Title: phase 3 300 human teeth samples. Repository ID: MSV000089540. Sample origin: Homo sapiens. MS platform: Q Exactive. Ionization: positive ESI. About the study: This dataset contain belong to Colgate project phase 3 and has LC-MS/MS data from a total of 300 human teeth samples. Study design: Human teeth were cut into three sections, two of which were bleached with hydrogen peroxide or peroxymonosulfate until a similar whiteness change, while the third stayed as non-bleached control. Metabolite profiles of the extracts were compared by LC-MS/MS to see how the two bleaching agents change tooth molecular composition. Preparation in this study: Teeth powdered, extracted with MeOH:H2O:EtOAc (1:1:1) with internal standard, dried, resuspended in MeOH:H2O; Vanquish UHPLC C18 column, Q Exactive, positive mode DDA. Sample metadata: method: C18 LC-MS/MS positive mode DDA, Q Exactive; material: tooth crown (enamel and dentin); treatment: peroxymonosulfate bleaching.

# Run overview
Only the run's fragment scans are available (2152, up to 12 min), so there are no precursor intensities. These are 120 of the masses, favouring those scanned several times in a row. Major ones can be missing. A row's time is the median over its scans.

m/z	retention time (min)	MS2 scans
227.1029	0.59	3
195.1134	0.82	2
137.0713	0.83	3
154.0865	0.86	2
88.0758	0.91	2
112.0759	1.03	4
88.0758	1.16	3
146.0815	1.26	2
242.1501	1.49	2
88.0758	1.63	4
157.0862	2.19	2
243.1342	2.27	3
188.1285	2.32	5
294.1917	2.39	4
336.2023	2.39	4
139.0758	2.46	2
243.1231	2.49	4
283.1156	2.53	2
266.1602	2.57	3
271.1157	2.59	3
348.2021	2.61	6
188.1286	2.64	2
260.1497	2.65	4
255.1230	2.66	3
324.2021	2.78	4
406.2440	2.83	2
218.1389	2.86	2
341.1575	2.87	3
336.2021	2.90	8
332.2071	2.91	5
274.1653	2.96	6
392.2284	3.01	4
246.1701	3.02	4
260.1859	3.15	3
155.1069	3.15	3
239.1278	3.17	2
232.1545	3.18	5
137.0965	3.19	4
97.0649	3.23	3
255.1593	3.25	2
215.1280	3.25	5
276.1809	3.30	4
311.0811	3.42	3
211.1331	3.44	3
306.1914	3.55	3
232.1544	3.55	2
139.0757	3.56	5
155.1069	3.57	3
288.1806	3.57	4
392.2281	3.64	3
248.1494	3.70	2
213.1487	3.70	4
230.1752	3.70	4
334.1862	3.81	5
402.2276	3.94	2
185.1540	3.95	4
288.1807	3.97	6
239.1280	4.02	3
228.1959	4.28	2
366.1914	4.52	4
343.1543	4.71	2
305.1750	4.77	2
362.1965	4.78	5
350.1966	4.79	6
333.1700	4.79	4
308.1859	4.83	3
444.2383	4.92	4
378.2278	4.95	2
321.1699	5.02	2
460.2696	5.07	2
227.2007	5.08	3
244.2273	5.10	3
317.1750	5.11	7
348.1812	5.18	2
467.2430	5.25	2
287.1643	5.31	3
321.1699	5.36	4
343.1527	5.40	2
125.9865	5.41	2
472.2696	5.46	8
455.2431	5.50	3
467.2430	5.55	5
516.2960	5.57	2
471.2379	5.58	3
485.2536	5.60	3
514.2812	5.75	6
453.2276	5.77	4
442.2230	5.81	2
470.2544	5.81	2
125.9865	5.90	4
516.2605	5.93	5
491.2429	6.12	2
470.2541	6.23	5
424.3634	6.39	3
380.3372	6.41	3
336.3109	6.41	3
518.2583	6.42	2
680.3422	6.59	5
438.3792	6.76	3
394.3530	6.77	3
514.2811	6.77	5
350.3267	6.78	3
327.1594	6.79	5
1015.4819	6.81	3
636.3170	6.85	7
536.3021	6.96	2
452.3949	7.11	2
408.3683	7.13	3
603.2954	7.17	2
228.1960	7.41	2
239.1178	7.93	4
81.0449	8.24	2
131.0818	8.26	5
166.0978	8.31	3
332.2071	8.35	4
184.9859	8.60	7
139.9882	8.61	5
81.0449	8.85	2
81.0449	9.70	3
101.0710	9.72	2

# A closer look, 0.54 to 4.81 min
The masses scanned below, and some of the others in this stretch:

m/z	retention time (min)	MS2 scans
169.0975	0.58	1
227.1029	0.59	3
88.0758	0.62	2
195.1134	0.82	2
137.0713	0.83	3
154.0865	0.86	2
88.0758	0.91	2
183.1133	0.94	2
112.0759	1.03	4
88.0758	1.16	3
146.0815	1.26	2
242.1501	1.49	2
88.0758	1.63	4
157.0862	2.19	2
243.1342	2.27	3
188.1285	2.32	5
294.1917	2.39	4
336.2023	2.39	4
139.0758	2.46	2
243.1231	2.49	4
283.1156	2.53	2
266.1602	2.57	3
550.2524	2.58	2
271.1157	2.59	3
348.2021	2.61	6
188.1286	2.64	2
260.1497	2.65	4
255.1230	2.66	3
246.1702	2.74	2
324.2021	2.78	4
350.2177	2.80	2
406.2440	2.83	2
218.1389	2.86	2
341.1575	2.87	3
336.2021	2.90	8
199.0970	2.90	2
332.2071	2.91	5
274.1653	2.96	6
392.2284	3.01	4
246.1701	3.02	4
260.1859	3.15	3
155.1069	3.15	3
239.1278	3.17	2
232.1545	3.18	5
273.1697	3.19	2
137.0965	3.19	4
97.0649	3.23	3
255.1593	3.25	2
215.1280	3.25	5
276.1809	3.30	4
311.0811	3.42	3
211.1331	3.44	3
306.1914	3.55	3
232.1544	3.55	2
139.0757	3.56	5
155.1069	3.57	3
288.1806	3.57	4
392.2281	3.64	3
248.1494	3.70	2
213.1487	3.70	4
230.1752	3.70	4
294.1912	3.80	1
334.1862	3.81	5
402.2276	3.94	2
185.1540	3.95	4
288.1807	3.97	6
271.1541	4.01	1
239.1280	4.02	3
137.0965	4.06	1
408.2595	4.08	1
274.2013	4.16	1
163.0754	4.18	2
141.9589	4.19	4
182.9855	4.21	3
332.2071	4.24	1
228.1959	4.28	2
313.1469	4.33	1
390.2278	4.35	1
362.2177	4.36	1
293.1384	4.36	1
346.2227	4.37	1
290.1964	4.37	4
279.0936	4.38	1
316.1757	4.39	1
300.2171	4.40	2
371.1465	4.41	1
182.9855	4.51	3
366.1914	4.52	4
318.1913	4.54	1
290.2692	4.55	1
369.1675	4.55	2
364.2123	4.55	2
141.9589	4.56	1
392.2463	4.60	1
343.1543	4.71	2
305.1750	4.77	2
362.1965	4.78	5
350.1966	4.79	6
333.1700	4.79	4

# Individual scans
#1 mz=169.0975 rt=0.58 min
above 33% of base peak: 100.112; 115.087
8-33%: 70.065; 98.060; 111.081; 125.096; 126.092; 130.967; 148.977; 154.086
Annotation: The ion is C8H13N2O2+.
Peaks:
- m/z 126.092 C7H12NO+ loss of HNCO
- m/z 115.087 C5H11N2O+ loss of C3H2O
- m/z 111.081 C7H11O+ loss of CH2N2O
- m/z 98.060 C5H8NO+ loss of C3H5NO
- m/z 70.065 C4H8N+ loss of C4H5NO2

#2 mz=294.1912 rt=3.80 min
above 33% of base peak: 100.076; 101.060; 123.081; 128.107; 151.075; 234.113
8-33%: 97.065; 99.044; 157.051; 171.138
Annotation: Tentative composition C13H28NO6+. Another ion of the same compound would help confirm this.
Peaks:
- m/z 171.138 C10H19O2+ loss of C3H9NO4
- m/z 151.075 C9H11O2+
- m/z 128.107 C7H14NO+ loss of C6H14O5
- m/z 101.060 C5H9O2+ loss of C8H19NO4
- m/z 100.076 C5H10NO+ loss of C8H18O5
- m/z 99.044 C5H7O2+
- m/z 97.065 C6H9O+

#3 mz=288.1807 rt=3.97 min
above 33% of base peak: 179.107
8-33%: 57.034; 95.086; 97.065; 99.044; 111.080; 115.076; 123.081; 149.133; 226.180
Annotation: Likely formula C14H22O5 ([M+NH4]+, ion C14H26NO5+).
Peaks:
- m/z 226.180 C13H24NO2+ loss of CH2O3
- m/z 179.107 C11H15O2+
- m/z 149.133 C11H17+ loss of C3H9NO5
- m/z 115.076 C6H11O2+ loss of C8H15NO3
- m/z 111.080 C7H11O+ loss of C7H15NO4
- m/z 99.044 C5H7O2+ loss of C9H19NO3
- m/z 97.065 C6H9O+ loss of C8H17NO4
- m/z 95.086 C7H11+ loss of C7H15NO5
- m/z 57.034 C3H5O+

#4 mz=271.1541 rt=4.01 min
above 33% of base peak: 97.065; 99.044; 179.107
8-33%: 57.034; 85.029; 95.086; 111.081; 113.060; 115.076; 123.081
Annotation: Comes out with scan 3, and the two masses fit one molecule, C14H22O5, as [M+NH4]+ there and [M+H]+ here. The ion is then C14H23O5+.
Peaks:
- m/z 179.107 C11H15O2+ loss of C3H8O3
- m/z 115.076 C6H11O2+ loss of C8H12O3
- m/z 113.060 C6H9O2+ loss of C8H14O3
- m/z 111.081 C7H11O+ loss of C7H12O4
- m/z 99.044 C5H7O2+ loss of C9H16O3
- m/z 97.065 C6H9O+ loss of C8H14O4
- m/z 95.086 C7H11+ loss of C7H12O5
- m/z 85.029 C4H5O2+ loss of C10H18O3
- m/z 57.034 C3H5O+

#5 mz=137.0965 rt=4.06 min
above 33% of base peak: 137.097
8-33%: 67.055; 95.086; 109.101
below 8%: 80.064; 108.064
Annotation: Likely formula C9H12O ([M+H]+, ion C9H13O+).
Peaks:
- m/z 137.097 C9H13O+ (precursor)
- m/z 109.101 C8H13+ loss of CO
- m/z 95.086 C7H11+ loss of C2H2O
- m/z 67.055 C5H7+ loss of C4H6O
Possible structures for C9H12O [M+H]+ (probability):
- 10-oxatricyclo[5.2.1.02,6]dec-3-ene, C1=CC2C3CCC(O3)C2C1, p=0.18
- spiro[2.5]oct-7-ene-7-carbaldehyde, O=CC1=CC2(CCC1)CC2, p=0.13
- 2-methyl-4-methylidenecyclohexene-1-carbaldehyde, C=C1CCC(C=O)=C(C)C1, p=0.12
- 6,6-dimethylcyclohexa-1,3-diene-1-carbaldehyde, CC1(C)CC=CC=C1C=O, p=0.07
- none of these, p=0.50

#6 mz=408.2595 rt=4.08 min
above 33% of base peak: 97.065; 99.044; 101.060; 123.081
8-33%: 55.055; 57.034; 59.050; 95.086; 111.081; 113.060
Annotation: Likely formula C19H34O8 ([M+NH4]+, ion C19H38NO8+).
Peaks:
- m/z 113.060 C6H9O2+
- m/z 111.081 C7H11O+
- m/z 101.060 C5H9O2+
- m/z 99.044 C5H7O2+
- m/z 97.065 C6H9O+
- m/z 95.086 C7H11+
- m/z 59.050 C3H7O+
- m/z 57.034 C3H5O+
- m/z 55.055 C4H7+

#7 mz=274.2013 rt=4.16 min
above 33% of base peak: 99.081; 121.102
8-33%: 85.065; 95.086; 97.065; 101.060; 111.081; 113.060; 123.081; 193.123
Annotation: Likely formula C14H24O4 ([M+NH4]+, ion C14H28NO4+).
Peaks:
- m/z 193.123 C12H17O2+
- m/z 121.102 C9H13+
- m/z 113.060 C6H9O2+ loss of C8H19NO2
- m/z 111.081 C7H11O+ loss of C7H17NO3
- m/z 101.060 C5H9O2+ loss of C9H19NO2
- m/z 99.081 C6H11O+ loss of C8H17NO3
- m/z 97.065 C6H9O+ loss of C8H19NO3
- m/z 95.086 C7H11+ loss of C7H17NO4
- m/z 85.065 C5H9O+ loss of C9H19NO3

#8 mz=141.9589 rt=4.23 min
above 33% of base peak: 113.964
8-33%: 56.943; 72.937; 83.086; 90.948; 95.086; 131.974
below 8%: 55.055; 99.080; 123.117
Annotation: Probably not a sample metabolite as such: iron adduct ion, FeC3H4NO2+.

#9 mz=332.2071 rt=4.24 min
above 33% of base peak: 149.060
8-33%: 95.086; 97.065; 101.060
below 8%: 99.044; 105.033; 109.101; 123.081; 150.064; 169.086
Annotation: Likely formula C16H26O6 ([M+NH4]+, ion C16H30NO6+). A better scan would help confirm this.
Peaks:
- m/z 169.086 C9H13O3+ loss of C7H17NO3
- m/z 149.060 C9H9O2+
- m/z 105.033 C7H5O+
- m/z 101.060 C5H9O2+
- m/z 99.044 C5H7O2+
- m/z 97.065 C6H9O+
- m/z 95.086 C7H11+

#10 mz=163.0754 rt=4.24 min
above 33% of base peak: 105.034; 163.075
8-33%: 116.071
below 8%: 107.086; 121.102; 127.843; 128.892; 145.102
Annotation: Likely formula C10H10O2 ([M+H]+, ion C10H11O2+). A better scan would help confirm this.
Peaks:
- m/z 163.075 C10H11O2+ (precursor)
- m/z 107.086 C8H11+ loss of C2O2
- m/z 105.034 C7H5O+ loss of C3H6O
Possible structures for C10H10O2 [M+H]+ (probability):
- Allyl benzoate, C=CCOC(=O)c1ccccc1, p=0.23
- Benzoylacetone, CC(=O)CC(=O)c1ccccc1, p=0.10
- 1-(7-methoxycyclohepta-1,3,4,6-tetraen-1-yl)ethanone, COC1=CC=C=CC=C1C(C)=O, p=0.04
- none of these, p=0.63

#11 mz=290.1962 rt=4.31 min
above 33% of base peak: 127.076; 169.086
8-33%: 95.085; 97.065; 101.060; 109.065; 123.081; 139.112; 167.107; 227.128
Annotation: Likely formula C14H24O5 ([M+NH4]+, ion C14H28NO5+).
Peaks:
- m/z 227.128 C12H19O4+
- m/z 139.112 C9H15O+ loss of C5H13NO4
- m/z 127.076 C7H11O2+ loss of C7H17NO3
- m/z 109.065 C7H9O+
- m/z 101.060 C5H9O2+ loss of C9H19NO3
- m/z 97.065 C6H9O+ loss of C8H19NO4
- m/z 95.085 C7H11+ loss of C7H17NO5

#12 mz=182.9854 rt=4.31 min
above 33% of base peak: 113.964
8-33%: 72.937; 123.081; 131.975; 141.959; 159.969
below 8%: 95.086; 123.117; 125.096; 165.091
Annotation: Reads as inorganic or metal-containing ion.

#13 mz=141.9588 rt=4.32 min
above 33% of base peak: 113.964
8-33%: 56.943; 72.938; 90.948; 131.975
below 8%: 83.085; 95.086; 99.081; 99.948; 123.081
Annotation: Reads as inorganic or metal-containing ion.

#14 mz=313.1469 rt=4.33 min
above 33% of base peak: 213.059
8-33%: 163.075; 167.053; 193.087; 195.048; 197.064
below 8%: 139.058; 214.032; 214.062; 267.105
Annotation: Formula candidates: C16H25O4S+, score 0.78. Assuming C16H25O4S+: peaks explained: 267.105 C14H19O3S+, 213.059 C10H13O3S+, 197.064 C10H13O2S+, 195.048 C10H11O2S+, 193.087 C11H13O3+, 167.053 C9H11OS+, 163.075 C10H11O2+.

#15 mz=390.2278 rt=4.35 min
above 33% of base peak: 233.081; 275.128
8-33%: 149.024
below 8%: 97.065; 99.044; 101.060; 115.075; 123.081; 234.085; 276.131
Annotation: Tentative composition C22H32NO5+.
Peaks:
- m/z 275.128 C16H19O4+ loss of C6H13NO
- m/z 233.081 C13H13O4+ loss of C9H19NO
- m/z 149.024 C8H5O3+
- m/z 97.065 C6H9O+

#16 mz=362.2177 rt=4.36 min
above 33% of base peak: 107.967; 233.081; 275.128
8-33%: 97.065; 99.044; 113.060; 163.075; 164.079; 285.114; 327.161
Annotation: The ion is C17H32NO7+. A better scan would help confirm this. Much of the strong signal is not assigned to this ion.

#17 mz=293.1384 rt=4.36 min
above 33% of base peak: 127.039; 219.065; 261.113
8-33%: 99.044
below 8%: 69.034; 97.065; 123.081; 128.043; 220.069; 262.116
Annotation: Tentative composition C16H21O5+.
Peaks:
- m/z 261.113 C15H17O4+ loss of CH4O
- m/z 219.065 C12H11O4+ loss of C4H10O
- m/z 127.039 C6H7O3+ loss of C10H14O2
- m/z 99.044 C5H7O2+ loss of C11H14O3
- m/z 97.065 C6H9O+ loss of C10H12O4

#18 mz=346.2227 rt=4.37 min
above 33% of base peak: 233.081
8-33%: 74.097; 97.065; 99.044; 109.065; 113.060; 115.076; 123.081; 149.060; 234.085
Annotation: Tentative composition C17H32NO6+.
Peaks:
- m/z 149.060 C9H9O2+
- m/z 115.076 C6H11O2+
- m/z 113.060 C6H9O2+
- m/z 109.065 C7H9O+
- m/z 99.044 C5H7O2+
- m/z 97.065 C6H9O+
- m/z 74.097 C4H12N+

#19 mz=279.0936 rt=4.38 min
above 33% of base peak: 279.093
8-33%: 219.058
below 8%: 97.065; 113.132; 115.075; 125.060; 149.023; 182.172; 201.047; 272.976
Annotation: The ion is C18H16OP+.

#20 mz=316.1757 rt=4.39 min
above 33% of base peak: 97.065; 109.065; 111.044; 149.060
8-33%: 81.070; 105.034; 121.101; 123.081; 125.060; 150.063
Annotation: Likely formula C15H22O6 ([M+NH4]+, ion C15H26NO6+).
Peaks:
- m/z 149.060 C9H9O2+
- m/z 125.060 C7H9O2+ loss of C8H17NO4
- m/z 121.101 C9H13+ loss of C6H13NO6
- m/z 111.044 C6H7O2+
- m/z 109.065 C7H9O+
- m/z 105.034 C7H5O+
- m/z 97.065 C6H9O+
- m/z 81.070 C6H9+

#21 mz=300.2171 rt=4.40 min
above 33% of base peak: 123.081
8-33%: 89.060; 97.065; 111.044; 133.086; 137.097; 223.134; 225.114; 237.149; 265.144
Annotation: Likely formula C16H26O4 ([M+NH4]+, ion C16H30NO4+).
Peaks:
- m/z 237.149 C14H21O3+
- m/z 223.134 C13H19O3+
- m/z 137.097 C9H13O+ loss of C7H17NO3
- m/z 111.044 C6H7O2+ loss of C10H23NO2
- m/z 97.065 C6H9O+

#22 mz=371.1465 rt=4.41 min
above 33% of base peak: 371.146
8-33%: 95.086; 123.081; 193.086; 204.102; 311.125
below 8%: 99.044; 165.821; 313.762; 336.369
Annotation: Tentative composition C19H24NaO6+.
Peaks:
- m/z 371.146 C19H24NaO6+ (precursor)
- m/z 193.086 C11H13O3+ loss of C8H11NaO3
- m/z 99.044 C5H7O2+
- m/z 95.086 C7H11+

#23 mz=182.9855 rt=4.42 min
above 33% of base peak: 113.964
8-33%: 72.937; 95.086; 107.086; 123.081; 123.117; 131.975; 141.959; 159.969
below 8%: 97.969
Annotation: Probably not a sample metabolite as such: iron adduct ion, FeC5H7N2O2+.

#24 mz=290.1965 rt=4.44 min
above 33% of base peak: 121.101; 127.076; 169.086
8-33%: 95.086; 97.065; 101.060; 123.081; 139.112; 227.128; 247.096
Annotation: Likely formula C14H24O5 ([M+NH4]+, ion C14H28NO5+).
Peaks:
- m/z 227.128 C12H19O4+
- m/z 139.112 C9H15O+ loss of C5H13NO4
- m/z 127.076 C7H11O2+ loss of C7H17NO3
- m/z 121.101 C9H13+
- m/z 101.060 C5H9O2+ loss of C9H19NO3
- m/z 97.065 C6H9O+ loss of C8H19NO4
- m/z 95.086 C7H11+ loss of C7H17NO5

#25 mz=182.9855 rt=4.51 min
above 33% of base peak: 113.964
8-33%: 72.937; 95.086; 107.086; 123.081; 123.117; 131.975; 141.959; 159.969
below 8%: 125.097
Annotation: Probably not a sample metabolite as such: iron adduct ion, FeC5H7N2O2+.

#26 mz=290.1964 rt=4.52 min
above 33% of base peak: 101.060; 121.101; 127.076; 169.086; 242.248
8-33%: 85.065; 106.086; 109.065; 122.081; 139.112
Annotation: Tentative composition C14H28NO5+.
Peaks:
- m/z 139.112 C9H15O+ loss of C5H13NO4
- m/z 127.076 C7H11O2+ loss of C7H17NO3
- m/z 121.101 C9H13+
- m/z 109.065 C7H9O+
- m/z 101.060 C5H9O2+ loss of C9H19NO3
- m/z 85.065 C5H9O+

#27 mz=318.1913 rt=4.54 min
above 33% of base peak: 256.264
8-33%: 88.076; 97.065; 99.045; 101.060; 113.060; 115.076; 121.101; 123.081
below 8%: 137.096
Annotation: Likely formula C15H24O6 ([M+NH4]+, ion C15H28NO6+). A better scan would help confirm this.
Peaks:
- m/z 137.096 C9H13O+ loss of C6H15NO5
- m/z 121.101 C9H13+ loss of C6H15NO6
- m/z 115.076 C6H11O2+
- m/z 113.060 C6H9O2+
- m/z 101.060 C5H9O2+
- m/z 99.045 C5H7O2+
- m/z 97.065 C6H9O+

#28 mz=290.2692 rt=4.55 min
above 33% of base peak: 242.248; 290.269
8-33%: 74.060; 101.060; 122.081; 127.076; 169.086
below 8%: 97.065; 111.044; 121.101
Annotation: Likely formula C16H35NO3 ([M+H]+, ion C16H36NO3+).
Peaks:
- m/z 290.269 C16H36NO3+ (precursor)
- m/z 242.248 C15H32NO+ loss of CH4O2
- m/z 127.076 C7H11O2+
- m/z 122.081 C4H12NO3+ loss of C12H24
- m/z 121.101 C9H13+
- m/z 101.060 C5H9O2+
- m/z 97.065 C6H9O+
- m/z 74.060 C3H8NO+
Possible structures for C16H35NO3 [M+H]+ (probability):
- N,N-bis(2-hydroxyethyl)dodecan-1-amine oxide, CCCCCCCCCCCC[N+]([O-])(CCO)CCO, p=0.21
- none of these, p=0.79

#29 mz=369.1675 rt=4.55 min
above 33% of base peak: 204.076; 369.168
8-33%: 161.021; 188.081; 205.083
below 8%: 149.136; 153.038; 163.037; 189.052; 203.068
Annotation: Likely formula C20H26O5 ([M+Na]+, ion C20H26NaO5+).
Peaks:
- m/z 369.168 C20H26NaO5+ (precursor)
- m/z 205.083 C10H14NaO3+ loss of C10H12O2
- m/z 204.076 C10H13NaO3+•
- m/z 203.068 C10H12NaO3+ loss of C10H14O2
- m/z 189.052 C9H10NaO3+ loss of C11H16O2
- m/z 188.081 C10H13NaO2+•
- m/z 163.037 C7H8NaO3+
- m/z 161.021 C7H6NaO3+

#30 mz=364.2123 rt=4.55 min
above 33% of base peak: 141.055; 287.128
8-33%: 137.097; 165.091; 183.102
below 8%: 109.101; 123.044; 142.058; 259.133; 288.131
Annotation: Comes out with scan 29, and the two masses fit one molecule, C20H26O5, as [M+Na]+ there and [M+NH4]+ here. So this ion is probably C20H30NO5+.
Peaks:
- m/z 287.128 C17H19O4+
- m/z 259.133 C16H19O3+ loss of C4H11NO2
- m/z 183.102 C10H15O3+ loss of C10H15NO2
- m/z 165.091 C10H13O2+ loss of C10H17NO3
- m/z 141.055 C7H9O3+
- m/z 137.097 C9H13O+

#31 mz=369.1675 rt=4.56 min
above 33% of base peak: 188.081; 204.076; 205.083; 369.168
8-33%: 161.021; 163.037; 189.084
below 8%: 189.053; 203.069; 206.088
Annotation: Likely formula C20H26O5 ([M+Na]+, ion C20H26NaO5+).
Peaks:
- m/z 369.168 C20H26NaO5+ (precursor)
- m/z 204.076 C10H13NaO3+•
- m/z 203.069 C10H12NaO3+ loss of C10H14O2
- m/z 189.053 C9H10NaO3+ loss of C11H16O2
- m/z 188.081 C10H13NaO2+•
- m/z 163.037 C7H8NaO3+
- m/z 161.021 C7H6NaO3+

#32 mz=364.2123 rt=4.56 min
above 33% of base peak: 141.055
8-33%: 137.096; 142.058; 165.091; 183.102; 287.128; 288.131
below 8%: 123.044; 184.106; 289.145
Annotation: Appears at about the same time as scan 29, and together they fit one molecule, C20H26O5, as [M+Na]+ there and [M+NH4]+ here. That would make the ion C20H30NO5+.
Peaks:
- m/z 289.145 C17H21O4+ loss of C3H9NO
- m/z 287.128 C17H19O4+
- m/z 183.102 C10H15O3+ loss of C10H15NO2
- m/z 165.091 C10H13O2+ loss of C10H17NO3
- m/z 141.055 C7H9O3+
- m/z 137.096 C9H13O+
- m/z 123.044 C7H7O2+

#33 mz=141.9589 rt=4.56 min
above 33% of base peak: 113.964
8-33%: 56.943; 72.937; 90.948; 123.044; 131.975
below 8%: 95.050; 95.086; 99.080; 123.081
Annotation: Probably not a sample metabolite as such: iron adduct ion, FeC3H4NO2+.

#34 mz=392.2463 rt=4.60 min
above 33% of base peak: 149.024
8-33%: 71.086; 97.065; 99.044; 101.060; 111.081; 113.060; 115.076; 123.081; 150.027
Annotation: Formula candidates: C19H38NO5S+, score 0.76. Top candidate: [M+H]+ of C19H37NO5S. Assuming C19H38NO5S+: peaks explained: 149.024 C8H5O3+, 115.076 C6H11O2+, 113.060 C6H9O2+, 111.081 C7H11O+, 101.060 C5H9O2+, 99.044 C5H7O2+, 97.065 C6H9O+, 71.086 C5H11+.

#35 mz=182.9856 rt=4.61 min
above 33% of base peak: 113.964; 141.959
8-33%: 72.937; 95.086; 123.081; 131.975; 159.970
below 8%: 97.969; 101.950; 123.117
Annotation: Reads as inorganic or metal-containing ion.

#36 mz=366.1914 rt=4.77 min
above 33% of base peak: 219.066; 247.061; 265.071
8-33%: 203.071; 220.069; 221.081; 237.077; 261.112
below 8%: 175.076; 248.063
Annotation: Likely formula C19H24O6 ([M+NH4]+, ion C19H28NO6+).
Peaks:
- m/z 265.071 C13H13O6+ loss of C6H15N
- m/z 261.112 C15H17O4+ loss of C4H11NO2
- m/z 237.077 C12H13O5+ loss of C7H15NO
- m/z 221.081 C12H13O4+ loss of C7H15NO2
- m/z 219.066 C12H11O4+ loss of C7H17NO2
- m/z 203.071 C12H11O3+ loss of C7H17NO3
- m/z 175.076 C11H11O2+ loss of C8H17NO4

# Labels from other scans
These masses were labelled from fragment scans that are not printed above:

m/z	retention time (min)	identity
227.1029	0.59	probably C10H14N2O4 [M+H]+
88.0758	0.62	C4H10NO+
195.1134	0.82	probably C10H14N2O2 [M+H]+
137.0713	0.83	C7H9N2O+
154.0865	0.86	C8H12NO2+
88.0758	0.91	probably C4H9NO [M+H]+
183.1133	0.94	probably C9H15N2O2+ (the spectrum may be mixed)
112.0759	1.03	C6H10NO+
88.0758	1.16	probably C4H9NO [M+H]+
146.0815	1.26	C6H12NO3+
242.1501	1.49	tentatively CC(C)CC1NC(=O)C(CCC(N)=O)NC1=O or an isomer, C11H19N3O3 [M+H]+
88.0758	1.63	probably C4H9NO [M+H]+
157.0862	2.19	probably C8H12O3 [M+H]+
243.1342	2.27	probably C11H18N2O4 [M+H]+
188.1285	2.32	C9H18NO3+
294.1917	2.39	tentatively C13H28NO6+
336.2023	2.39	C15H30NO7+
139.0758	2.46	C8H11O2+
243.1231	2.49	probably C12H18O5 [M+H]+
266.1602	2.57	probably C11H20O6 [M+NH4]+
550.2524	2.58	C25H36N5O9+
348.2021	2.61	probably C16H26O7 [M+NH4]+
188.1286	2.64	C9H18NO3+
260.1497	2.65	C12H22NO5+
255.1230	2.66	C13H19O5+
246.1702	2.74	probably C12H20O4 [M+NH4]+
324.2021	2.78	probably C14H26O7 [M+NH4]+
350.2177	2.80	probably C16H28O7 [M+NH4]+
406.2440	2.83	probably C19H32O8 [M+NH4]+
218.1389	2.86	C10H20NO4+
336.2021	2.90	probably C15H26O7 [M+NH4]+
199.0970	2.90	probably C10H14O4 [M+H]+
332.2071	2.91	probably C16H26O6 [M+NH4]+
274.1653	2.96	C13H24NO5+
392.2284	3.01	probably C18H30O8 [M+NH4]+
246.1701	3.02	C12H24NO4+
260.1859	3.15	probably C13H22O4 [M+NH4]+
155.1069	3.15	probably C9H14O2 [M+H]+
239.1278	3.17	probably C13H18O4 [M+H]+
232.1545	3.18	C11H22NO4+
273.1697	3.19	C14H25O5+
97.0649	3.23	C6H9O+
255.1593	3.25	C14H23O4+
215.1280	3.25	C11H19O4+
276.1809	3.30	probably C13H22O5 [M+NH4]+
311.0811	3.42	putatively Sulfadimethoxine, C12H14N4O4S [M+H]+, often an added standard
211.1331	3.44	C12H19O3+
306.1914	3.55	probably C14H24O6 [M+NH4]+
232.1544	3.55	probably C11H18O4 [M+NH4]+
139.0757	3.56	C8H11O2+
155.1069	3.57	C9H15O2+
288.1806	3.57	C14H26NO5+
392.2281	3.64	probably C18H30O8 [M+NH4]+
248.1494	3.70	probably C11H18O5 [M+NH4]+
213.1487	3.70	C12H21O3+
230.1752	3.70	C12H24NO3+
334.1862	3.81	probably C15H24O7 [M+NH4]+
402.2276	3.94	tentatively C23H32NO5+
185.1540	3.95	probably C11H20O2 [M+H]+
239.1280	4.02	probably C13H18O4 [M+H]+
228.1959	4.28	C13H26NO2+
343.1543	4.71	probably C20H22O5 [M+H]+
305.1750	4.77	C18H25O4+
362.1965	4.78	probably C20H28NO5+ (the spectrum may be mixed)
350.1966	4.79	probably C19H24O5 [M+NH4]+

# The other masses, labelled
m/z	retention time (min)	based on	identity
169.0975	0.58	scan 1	C8H13N2O2+
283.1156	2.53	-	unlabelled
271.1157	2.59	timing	probably [M+Na]+ of the molecule that gives 266.1602 (C11H20O6)
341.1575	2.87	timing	probably [M+Na]+ of the molecule that gives 336.2021 (C15H26O7)
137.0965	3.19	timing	probably [M+H-H2O]+ of the molecule that gives 155.1069 (C9H14O2)
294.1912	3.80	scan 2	tentatively C13H28NO6+
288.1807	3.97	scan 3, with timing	probably [M+NH4]+ of the molecule that gives 271.1541 (C14H22O5)
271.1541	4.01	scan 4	probably C14H22O5 [M+H]+
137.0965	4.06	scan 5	probably C9H12O [M+H]+
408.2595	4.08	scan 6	probably C19H34O8 [M+NH4]+
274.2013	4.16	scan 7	probably C14H24O4 [M+NH4]+
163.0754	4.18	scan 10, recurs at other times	probably C10H10O2 [M+H]+ (perhaps background, or a peak's tail)
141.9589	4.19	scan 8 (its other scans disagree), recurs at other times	probably an iron adduct ion (perhaps background, or a peak's tail)
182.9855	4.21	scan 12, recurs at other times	probably an inorganic or metal-containing ion (perhaps background, or a peak's tail)
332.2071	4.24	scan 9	probably C16H26O6 [M+NH4]+
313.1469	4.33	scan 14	unlabelled
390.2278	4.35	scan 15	tentatively C22H32NO5+
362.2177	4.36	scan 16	probably C17H32NO7+ (the spectrum may be mixed)
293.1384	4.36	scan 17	tentatively C16H21O5+
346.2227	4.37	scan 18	tentatively C17H32NO6+
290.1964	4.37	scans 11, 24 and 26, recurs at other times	probably C14H24O5 [M+NH4]+ (perhaps background, or a peak's tail)
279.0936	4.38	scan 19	probably C18H16OP+
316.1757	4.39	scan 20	probably C15H22O6 [M+NH4]+
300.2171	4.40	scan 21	probably C16H26O4 [M+NH4]+
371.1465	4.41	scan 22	tentatively C19H24NaO6+
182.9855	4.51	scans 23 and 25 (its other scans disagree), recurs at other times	probably an iron adduct ion (perhaps background, or a peak's tail)
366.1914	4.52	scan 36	probably C19H24O6 [M+NH4]+
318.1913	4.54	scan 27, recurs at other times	probably C15H24O6 [M+NH4]+ (perhaps background, or a peak's tail)
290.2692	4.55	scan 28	probably C16H35NO3 [M+H]+
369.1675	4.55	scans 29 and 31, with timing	probably [M+Na]+ of the molecule that gives 364.2123 (C20H26O5)
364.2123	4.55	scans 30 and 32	probably C20H26O5 [M+NH4]+
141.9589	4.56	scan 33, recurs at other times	probably an iron adduct ion (perhaps background, or a peak's tail)
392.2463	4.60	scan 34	unlabelled
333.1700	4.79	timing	probably [M+H]+ of the molecule that gives 350.1966 (C19H24O5)

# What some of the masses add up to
- At 2.57 min, 2 masses probably come from one molecule, C11H20O6: 266.1602 [M+NH4]+ and 271.1157 [M+Na]+.
- At 2.90 min, 2 masses probably come from one molecule, C15H26O7: 336.2021 [M+NH4]+ and 341.1575 [M+Na]+.
- At 3.15 min, 2 masses probably come from one molecule, C9H14O2: 155.1069 [M+H]+ and 137.0965 [M+H-H2O]+.
- At 4.01 min, 2 masses probably come from one molecule, C14H22O5: 271.1541 [M+H]+ and 288.1807 [M+NH4]+.
- At 4.55 min, 2 masses probably come from one molecule, C20H26O5: 364.2123 [M+NH4]+ and 369.1675 [M+Na]+.
- At 4.79 min, 2 masses probably come from one molecule, C19H24O5: 350.1966 [M+NH4]+ and 333.1700 [M+H]+.